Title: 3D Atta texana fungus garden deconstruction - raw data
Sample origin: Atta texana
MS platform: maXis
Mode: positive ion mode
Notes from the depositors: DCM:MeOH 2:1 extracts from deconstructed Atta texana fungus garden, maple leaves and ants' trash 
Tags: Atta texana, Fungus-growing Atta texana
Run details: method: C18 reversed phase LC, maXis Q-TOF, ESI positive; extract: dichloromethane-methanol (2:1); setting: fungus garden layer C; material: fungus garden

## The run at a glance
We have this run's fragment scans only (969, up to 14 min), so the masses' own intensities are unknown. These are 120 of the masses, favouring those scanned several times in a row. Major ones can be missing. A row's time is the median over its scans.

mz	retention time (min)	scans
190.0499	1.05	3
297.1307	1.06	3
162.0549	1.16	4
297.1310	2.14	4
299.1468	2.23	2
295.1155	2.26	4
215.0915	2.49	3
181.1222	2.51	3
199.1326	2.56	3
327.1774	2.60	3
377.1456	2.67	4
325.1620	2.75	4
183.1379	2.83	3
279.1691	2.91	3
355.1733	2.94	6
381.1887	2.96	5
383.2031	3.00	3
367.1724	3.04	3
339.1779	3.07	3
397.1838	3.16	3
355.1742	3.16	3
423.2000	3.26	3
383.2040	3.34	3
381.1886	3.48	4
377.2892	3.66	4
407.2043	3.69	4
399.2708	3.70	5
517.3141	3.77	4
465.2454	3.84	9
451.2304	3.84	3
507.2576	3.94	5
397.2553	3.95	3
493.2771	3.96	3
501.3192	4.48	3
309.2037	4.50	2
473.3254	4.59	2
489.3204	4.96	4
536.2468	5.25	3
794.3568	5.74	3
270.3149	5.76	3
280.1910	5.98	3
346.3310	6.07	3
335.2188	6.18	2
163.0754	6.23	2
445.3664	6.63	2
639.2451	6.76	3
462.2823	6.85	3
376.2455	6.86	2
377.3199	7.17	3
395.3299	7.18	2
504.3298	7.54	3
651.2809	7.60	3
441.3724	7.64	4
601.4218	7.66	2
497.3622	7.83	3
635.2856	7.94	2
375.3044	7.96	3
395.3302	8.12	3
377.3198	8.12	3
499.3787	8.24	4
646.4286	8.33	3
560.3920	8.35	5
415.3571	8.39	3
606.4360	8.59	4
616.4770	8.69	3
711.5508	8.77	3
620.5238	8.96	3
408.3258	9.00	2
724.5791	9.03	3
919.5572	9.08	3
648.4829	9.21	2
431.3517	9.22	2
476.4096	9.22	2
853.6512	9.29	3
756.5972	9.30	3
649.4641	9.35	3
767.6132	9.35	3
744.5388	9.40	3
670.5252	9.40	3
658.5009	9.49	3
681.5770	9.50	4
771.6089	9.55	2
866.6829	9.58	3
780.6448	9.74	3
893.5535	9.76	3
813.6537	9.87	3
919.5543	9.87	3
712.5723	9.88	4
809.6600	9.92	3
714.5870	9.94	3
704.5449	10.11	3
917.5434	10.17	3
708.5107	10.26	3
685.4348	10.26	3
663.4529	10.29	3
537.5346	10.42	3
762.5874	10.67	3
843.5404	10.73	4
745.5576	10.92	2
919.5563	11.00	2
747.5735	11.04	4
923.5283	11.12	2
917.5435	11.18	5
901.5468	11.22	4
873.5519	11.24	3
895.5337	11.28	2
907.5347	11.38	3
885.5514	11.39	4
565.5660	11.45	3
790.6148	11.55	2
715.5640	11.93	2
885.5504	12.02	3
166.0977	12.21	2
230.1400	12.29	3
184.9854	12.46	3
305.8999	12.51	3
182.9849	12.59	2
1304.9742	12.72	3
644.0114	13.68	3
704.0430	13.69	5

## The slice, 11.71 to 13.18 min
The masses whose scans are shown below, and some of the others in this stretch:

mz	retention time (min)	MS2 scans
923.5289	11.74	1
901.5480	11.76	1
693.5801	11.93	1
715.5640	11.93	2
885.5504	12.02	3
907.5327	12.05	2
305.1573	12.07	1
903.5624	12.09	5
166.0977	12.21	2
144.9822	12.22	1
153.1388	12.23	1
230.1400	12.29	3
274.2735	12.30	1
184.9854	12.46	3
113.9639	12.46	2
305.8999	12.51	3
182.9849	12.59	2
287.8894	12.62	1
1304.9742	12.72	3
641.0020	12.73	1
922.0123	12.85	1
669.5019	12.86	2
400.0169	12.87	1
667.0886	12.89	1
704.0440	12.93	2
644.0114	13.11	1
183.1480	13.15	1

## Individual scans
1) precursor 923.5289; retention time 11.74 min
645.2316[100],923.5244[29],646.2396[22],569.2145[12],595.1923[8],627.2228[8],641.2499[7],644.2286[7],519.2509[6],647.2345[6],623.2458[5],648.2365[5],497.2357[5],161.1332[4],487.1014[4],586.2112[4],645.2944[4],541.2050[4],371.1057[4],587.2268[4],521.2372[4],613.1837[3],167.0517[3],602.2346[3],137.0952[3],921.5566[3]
Likely formula C55H72N4O7 ([M+Na]+, ion C55H72N4NaO7+). Likely class: Tetrapyrroles and derivatives.
Peaks: m/z 161.1332 C12H17+ | m/z 569.2145 C33H30N4NaO4+ | m/z 595.1923 C34H28N4NaO5+ | m/z 623.2458 C33H36N4NaO7+ | m/z 627.2228 C35H32N4NaO6+ | m/z 923.5244 precursor

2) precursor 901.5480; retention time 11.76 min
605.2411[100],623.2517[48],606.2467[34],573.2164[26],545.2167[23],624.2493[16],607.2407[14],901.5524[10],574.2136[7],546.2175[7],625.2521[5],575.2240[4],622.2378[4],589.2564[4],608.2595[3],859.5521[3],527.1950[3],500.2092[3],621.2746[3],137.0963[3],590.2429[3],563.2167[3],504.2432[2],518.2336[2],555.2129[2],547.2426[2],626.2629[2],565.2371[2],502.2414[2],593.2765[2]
Elutes with scan 1, and the two masses fit one molecule, C55H72N4O7, as [M+Na]+ there and [M+H]+ here. [M+H]+ of C55H72N4O7; a weak lead is C=Cc1c(C)c2cc3nc(c4c5[nH]c(cc6nc(cc1[nH]2)C(C=O)=C6CC)c(C)c5C(=O)C4(O)C(=O)OC)C(CCC(=O)OCC=C(C)CCCC(C)CCCC(C)CCCC(C)C)C3C or something close to it.
Peaks: m/z 545.2167 C33H29N4O4+ | m/z 573.2164 C36H31NO6+• | m/z 605.2411 C35H33N4O6+ | m/z 607.2407 C36H35N2O7+ | m/z 623.2517 C35H35N4O7+ | m/z 901.5524 precursor

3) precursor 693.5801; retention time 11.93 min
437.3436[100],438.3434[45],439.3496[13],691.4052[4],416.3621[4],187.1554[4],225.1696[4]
Best ion formula, uncertain: C46H77O4+. A better scan would help confirm this.

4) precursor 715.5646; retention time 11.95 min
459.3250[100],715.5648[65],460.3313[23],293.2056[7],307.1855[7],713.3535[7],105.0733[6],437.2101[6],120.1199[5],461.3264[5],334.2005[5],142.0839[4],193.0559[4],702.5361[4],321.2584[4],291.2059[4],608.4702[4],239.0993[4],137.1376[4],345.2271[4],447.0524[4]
Best ion formula, uncertain: C46H76NaO4+. This ion alone may not settle the call.
Peaks: m/z 321.2584 C24H33+ | m/z 459.3250 C30H44NaO2+ | m/z 715.5648 precursor

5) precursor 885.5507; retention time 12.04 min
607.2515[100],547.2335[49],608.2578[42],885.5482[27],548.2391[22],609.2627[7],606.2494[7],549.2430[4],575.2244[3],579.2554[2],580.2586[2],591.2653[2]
Likely formula C55H72N4O6 ([M+H]+, ion C55H73N4O6+).
Peaks: m/z 547.2335 C33H31N4O4+ | m/z 607.2515 C35H35N4O6+ | m/z 885.5482 precursor

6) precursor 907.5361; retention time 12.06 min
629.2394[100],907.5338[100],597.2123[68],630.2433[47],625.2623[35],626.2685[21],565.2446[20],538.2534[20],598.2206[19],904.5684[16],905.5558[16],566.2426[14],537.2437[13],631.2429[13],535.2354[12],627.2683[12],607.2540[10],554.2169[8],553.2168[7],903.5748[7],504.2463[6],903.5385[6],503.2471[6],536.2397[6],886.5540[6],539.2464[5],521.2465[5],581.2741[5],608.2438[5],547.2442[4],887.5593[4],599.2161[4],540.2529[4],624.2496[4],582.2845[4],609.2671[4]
Appears at about the same time as scan 5, and the two masses fit one molecule, C55H72N4O6, as [M+H]+ there and [M+Na]+ here. The ion is then C55H72N4NaO6+.
Peaks: m/z 537.2437 C38H33O3+ | m/z 538.2534 C32H37NNaO5+ | m/z 539.2464 C35H31N4O2+ | m/z 597.2123 C34H30N4NaO5+ | m/z 626.2685 C41H38O6+• | m/z 907.5338 precursor

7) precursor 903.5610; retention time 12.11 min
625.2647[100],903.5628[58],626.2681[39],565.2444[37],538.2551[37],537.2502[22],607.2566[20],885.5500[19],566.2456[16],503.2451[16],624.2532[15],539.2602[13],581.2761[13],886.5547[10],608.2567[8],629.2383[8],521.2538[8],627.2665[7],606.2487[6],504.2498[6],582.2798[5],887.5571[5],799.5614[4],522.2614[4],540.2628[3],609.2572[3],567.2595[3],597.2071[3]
Likely formula C55H74N4O7 ([M+H]+, ion C55H75N4O7+). A better scan would help confirm this.
Peaks: m/z 537.2502 C32H33N4O4+ | m/z 538.2551 C29H36N3O7+ | m/z 565.2444 C33H33N4O5+ | m/z 581.2761 C34H37N4O5+ | m/z 606.2487 C37H36NO7+ | m/z 607.2566 C35H35N4O6+ | m/z 625.2647 C35H37N4O7+ | m/z 885.5500 C55H73N4O6+ (H2O lost) | m/z 903.5628 precursor
Ranked candidates for C55H74N4O7 [M+H]+: C=Cc1c(C)c2cc3nc(c4c5nc(cc6[nH]c(cc1[nH]2)c(C)c6CC)C(C)=C5C(=O)OC4(O)C(=O)OC)C(CCC(=O)OCC=C(C)CCCC(C)CCCC(C)CCCC(C)C)C3C, p=0.38 | not listed, p=0.62

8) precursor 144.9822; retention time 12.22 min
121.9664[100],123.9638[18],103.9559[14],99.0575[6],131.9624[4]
Reads as inorganic or metal-containing ion.

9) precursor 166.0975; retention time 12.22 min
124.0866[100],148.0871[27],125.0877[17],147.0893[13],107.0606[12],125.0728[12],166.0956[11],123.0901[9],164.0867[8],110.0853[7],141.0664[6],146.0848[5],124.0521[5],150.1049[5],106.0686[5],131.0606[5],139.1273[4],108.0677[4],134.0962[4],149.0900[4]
Best ion formula, uncertain: C8H12N3O+.
Peaks: m/z 107.0606 C6H7N2+ (C2H5NO lost) | m/z 124.0866 C6H10N3+ (C2H2O lost) | m/z 131.0606 C8H7N2+ (H2O + NH3 lost) | m/z 148.0871 C8H10N3+ (H2O lost) | m/z 166.0956 precursor
Ranked candidates for C8H11N3O [M+H]+: N-(4,6-dimethylpyrimidin-2-yl)acetamide, CC(=O)Nc1nc(C)cc(C)n1, p=0.19 | not listed, p=0.81

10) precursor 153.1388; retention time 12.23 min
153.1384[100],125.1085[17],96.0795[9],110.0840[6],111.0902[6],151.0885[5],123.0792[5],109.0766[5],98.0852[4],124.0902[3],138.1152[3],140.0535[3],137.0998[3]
The ion is C9H17N2+. A better scan would help confirm this.

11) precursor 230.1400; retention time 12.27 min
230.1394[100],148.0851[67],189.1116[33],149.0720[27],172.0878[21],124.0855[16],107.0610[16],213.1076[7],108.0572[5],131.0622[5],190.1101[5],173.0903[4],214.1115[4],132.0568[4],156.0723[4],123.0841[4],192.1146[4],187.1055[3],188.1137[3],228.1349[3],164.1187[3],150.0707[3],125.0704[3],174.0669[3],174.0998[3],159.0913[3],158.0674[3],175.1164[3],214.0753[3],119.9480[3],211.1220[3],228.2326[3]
The ion is C12H16N5+. A better scan would help confirm this.

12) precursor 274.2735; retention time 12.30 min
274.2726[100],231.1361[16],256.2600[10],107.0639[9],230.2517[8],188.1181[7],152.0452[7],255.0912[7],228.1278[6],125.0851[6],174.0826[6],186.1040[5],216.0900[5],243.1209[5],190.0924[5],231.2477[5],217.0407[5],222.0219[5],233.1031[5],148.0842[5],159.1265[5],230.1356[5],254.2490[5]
Best ion formula, uncertain: C16H36NO2+.

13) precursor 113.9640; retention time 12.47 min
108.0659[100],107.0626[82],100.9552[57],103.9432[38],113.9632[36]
Reads as inorganic or metal-containing ion. A better scan would help confirm this.

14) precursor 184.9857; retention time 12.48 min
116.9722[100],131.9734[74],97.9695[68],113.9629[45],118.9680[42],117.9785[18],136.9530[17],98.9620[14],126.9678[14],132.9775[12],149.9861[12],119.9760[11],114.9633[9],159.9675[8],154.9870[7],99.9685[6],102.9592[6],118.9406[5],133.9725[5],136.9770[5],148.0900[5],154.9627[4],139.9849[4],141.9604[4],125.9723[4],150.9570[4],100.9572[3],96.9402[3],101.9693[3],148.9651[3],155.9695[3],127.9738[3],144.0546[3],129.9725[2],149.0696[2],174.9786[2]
Reads as inorganic or metal-containing ion.

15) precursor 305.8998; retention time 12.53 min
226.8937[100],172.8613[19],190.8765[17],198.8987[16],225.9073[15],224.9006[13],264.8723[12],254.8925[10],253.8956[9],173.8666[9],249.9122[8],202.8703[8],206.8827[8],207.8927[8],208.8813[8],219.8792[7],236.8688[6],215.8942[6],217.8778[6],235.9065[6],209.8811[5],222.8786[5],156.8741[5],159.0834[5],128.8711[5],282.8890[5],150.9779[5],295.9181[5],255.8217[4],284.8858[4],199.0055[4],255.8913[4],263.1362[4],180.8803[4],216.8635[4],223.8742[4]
Reads as inorganic or metal-containing ion.

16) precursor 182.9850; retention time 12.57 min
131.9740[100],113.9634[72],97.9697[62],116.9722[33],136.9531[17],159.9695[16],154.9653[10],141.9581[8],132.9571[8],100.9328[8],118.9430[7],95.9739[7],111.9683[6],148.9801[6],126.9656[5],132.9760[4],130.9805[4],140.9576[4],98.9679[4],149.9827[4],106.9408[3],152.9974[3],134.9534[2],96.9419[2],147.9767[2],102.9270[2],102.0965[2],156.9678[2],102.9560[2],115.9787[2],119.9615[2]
Reads as inorganic or metal-containing ion.

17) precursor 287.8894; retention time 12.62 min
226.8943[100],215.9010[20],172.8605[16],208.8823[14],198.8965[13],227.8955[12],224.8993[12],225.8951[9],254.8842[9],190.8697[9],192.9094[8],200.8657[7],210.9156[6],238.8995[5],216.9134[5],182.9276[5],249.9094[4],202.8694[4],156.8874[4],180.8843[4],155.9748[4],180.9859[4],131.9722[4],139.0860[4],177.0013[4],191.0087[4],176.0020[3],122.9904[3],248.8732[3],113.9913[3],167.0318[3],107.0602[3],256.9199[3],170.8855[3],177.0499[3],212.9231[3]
Reads as inorganic or metal-containing ion.

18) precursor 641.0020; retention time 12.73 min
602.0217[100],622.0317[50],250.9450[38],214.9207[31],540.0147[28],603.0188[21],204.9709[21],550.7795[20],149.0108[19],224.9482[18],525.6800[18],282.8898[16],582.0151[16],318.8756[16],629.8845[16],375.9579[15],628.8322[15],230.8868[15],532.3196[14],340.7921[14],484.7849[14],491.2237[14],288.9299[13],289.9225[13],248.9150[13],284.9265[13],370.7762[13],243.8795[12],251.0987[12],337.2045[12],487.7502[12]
Reads as inorganic or metal-containing ion.

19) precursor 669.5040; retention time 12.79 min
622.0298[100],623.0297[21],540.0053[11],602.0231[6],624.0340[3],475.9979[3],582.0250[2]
Reads as siloxane background ion. A better scan would help confirm this.

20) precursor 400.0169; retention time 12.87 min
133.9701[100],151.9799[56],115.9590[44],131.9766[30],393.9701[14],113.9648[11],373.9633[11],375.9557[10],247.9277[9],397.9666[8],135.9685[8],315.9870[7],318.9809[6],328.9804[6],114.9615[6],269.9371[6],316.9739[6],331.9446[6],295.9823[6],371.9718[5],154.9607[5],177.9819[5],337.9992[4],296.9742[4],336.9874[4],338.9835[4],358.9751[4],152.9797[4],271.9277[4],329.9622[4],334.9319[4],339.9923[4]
Reads as inorganic or metal-containing ion.

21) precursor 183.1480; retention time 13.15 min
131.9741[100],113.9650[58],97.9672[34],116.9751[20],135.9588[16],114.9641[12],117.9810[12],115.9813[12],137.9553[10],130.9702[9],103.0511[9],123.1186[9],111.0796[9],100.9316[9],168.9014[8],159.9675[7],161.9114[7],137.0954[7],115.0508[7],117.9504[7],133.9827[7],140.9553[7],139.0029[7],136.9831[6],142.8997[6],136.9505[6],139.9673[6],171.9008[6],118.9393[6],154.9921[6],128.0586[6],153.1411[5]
Reads as inorganic or metal-containing ion.

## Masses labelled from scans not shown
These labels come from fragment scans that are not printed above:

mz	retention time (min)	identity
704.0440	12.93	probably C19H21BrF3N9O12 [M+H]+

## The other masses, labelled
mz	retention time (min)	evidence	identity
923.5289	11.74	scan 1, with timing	probably [M+Na]+ of the molecule that gives 901.5480 (C55H72N4O7)
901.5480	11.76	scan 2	tentatively C=Cc1c(C)c2cc3nc(c4c5[nH]c(cc6nc(cc1[nH]2)C(C=O)=C6CC)c(C)c5C(=O)C4(O)C(=O)OC)C(CCC(=O)OCC=C(C)CCCC(C)CCCC(C)CCCC(C)C)C3C or an isomer, C55H72N4O7 [M+H]+
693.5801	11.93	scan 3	tentatively C46H77O4+
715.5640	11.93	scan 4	tentatively C46H76NaO4+
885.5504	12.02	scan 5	probably C55H72N4O6 [M+H]+
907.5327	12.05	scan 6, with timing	probably [M+Na]+ of the molecule that gives 885.5504 (C55H72N4O6)
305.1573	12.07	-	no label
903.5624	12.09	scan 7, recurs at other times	probably C55H74N4O7 [M+H]+ (perhaps background, or a peak's tail)
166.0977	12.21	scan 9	tentatively C8H12N3O+
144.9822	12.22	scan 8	probably an inorganic or metal-containing ion
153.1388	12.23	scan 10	probably C9H17N2+
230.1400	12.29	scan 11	probably C12H16N5+
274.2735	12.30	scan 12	tentatively C16H36NO2+
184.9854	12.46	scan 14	probably an inorganic or metal-containing ion
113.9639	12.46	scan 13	probably an inorganic or metal-containing ion
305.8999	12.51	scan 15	probably an inorganic or metal-containing ion
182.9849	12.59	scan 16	probably an inorganic or metal-containing ion
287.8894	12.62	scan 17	probably an inorganic or metal-containing ion
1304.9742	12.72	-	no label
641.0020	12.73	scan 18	probably an inorganic or metal-containing ion
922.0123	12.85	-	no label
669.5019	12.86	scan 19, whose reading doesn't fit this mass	no label
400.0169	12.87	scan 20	probably an inorganic or metal-containing ion
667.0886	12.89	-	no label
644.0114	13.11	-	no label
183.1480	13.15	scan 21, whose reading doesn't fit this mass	no label

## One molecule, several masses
- At 11.76 min, 2 masses probably come from one molecule, tentatively C=Cc1c(C)c2cc3nc(c4c5[nH]c(cc6nc(cc1[nH]2)C(C=O)=C6CC)c(C)c5C(=O)C4(O)C(=O)OC)C(CCC(=O)OCC=C(C)CCCC(C)CCCC(C)CCCC(C)C)C3C or an isomer (C55H72N4O7): 901.5480 [M+H]+ and 923.5289 [M+Na]+.
- At 12.02 min, 2 masses probably come from one molecule, C55H72N4O6: 885.5504 [M+H]+ and 907.5327 [M+Na]+.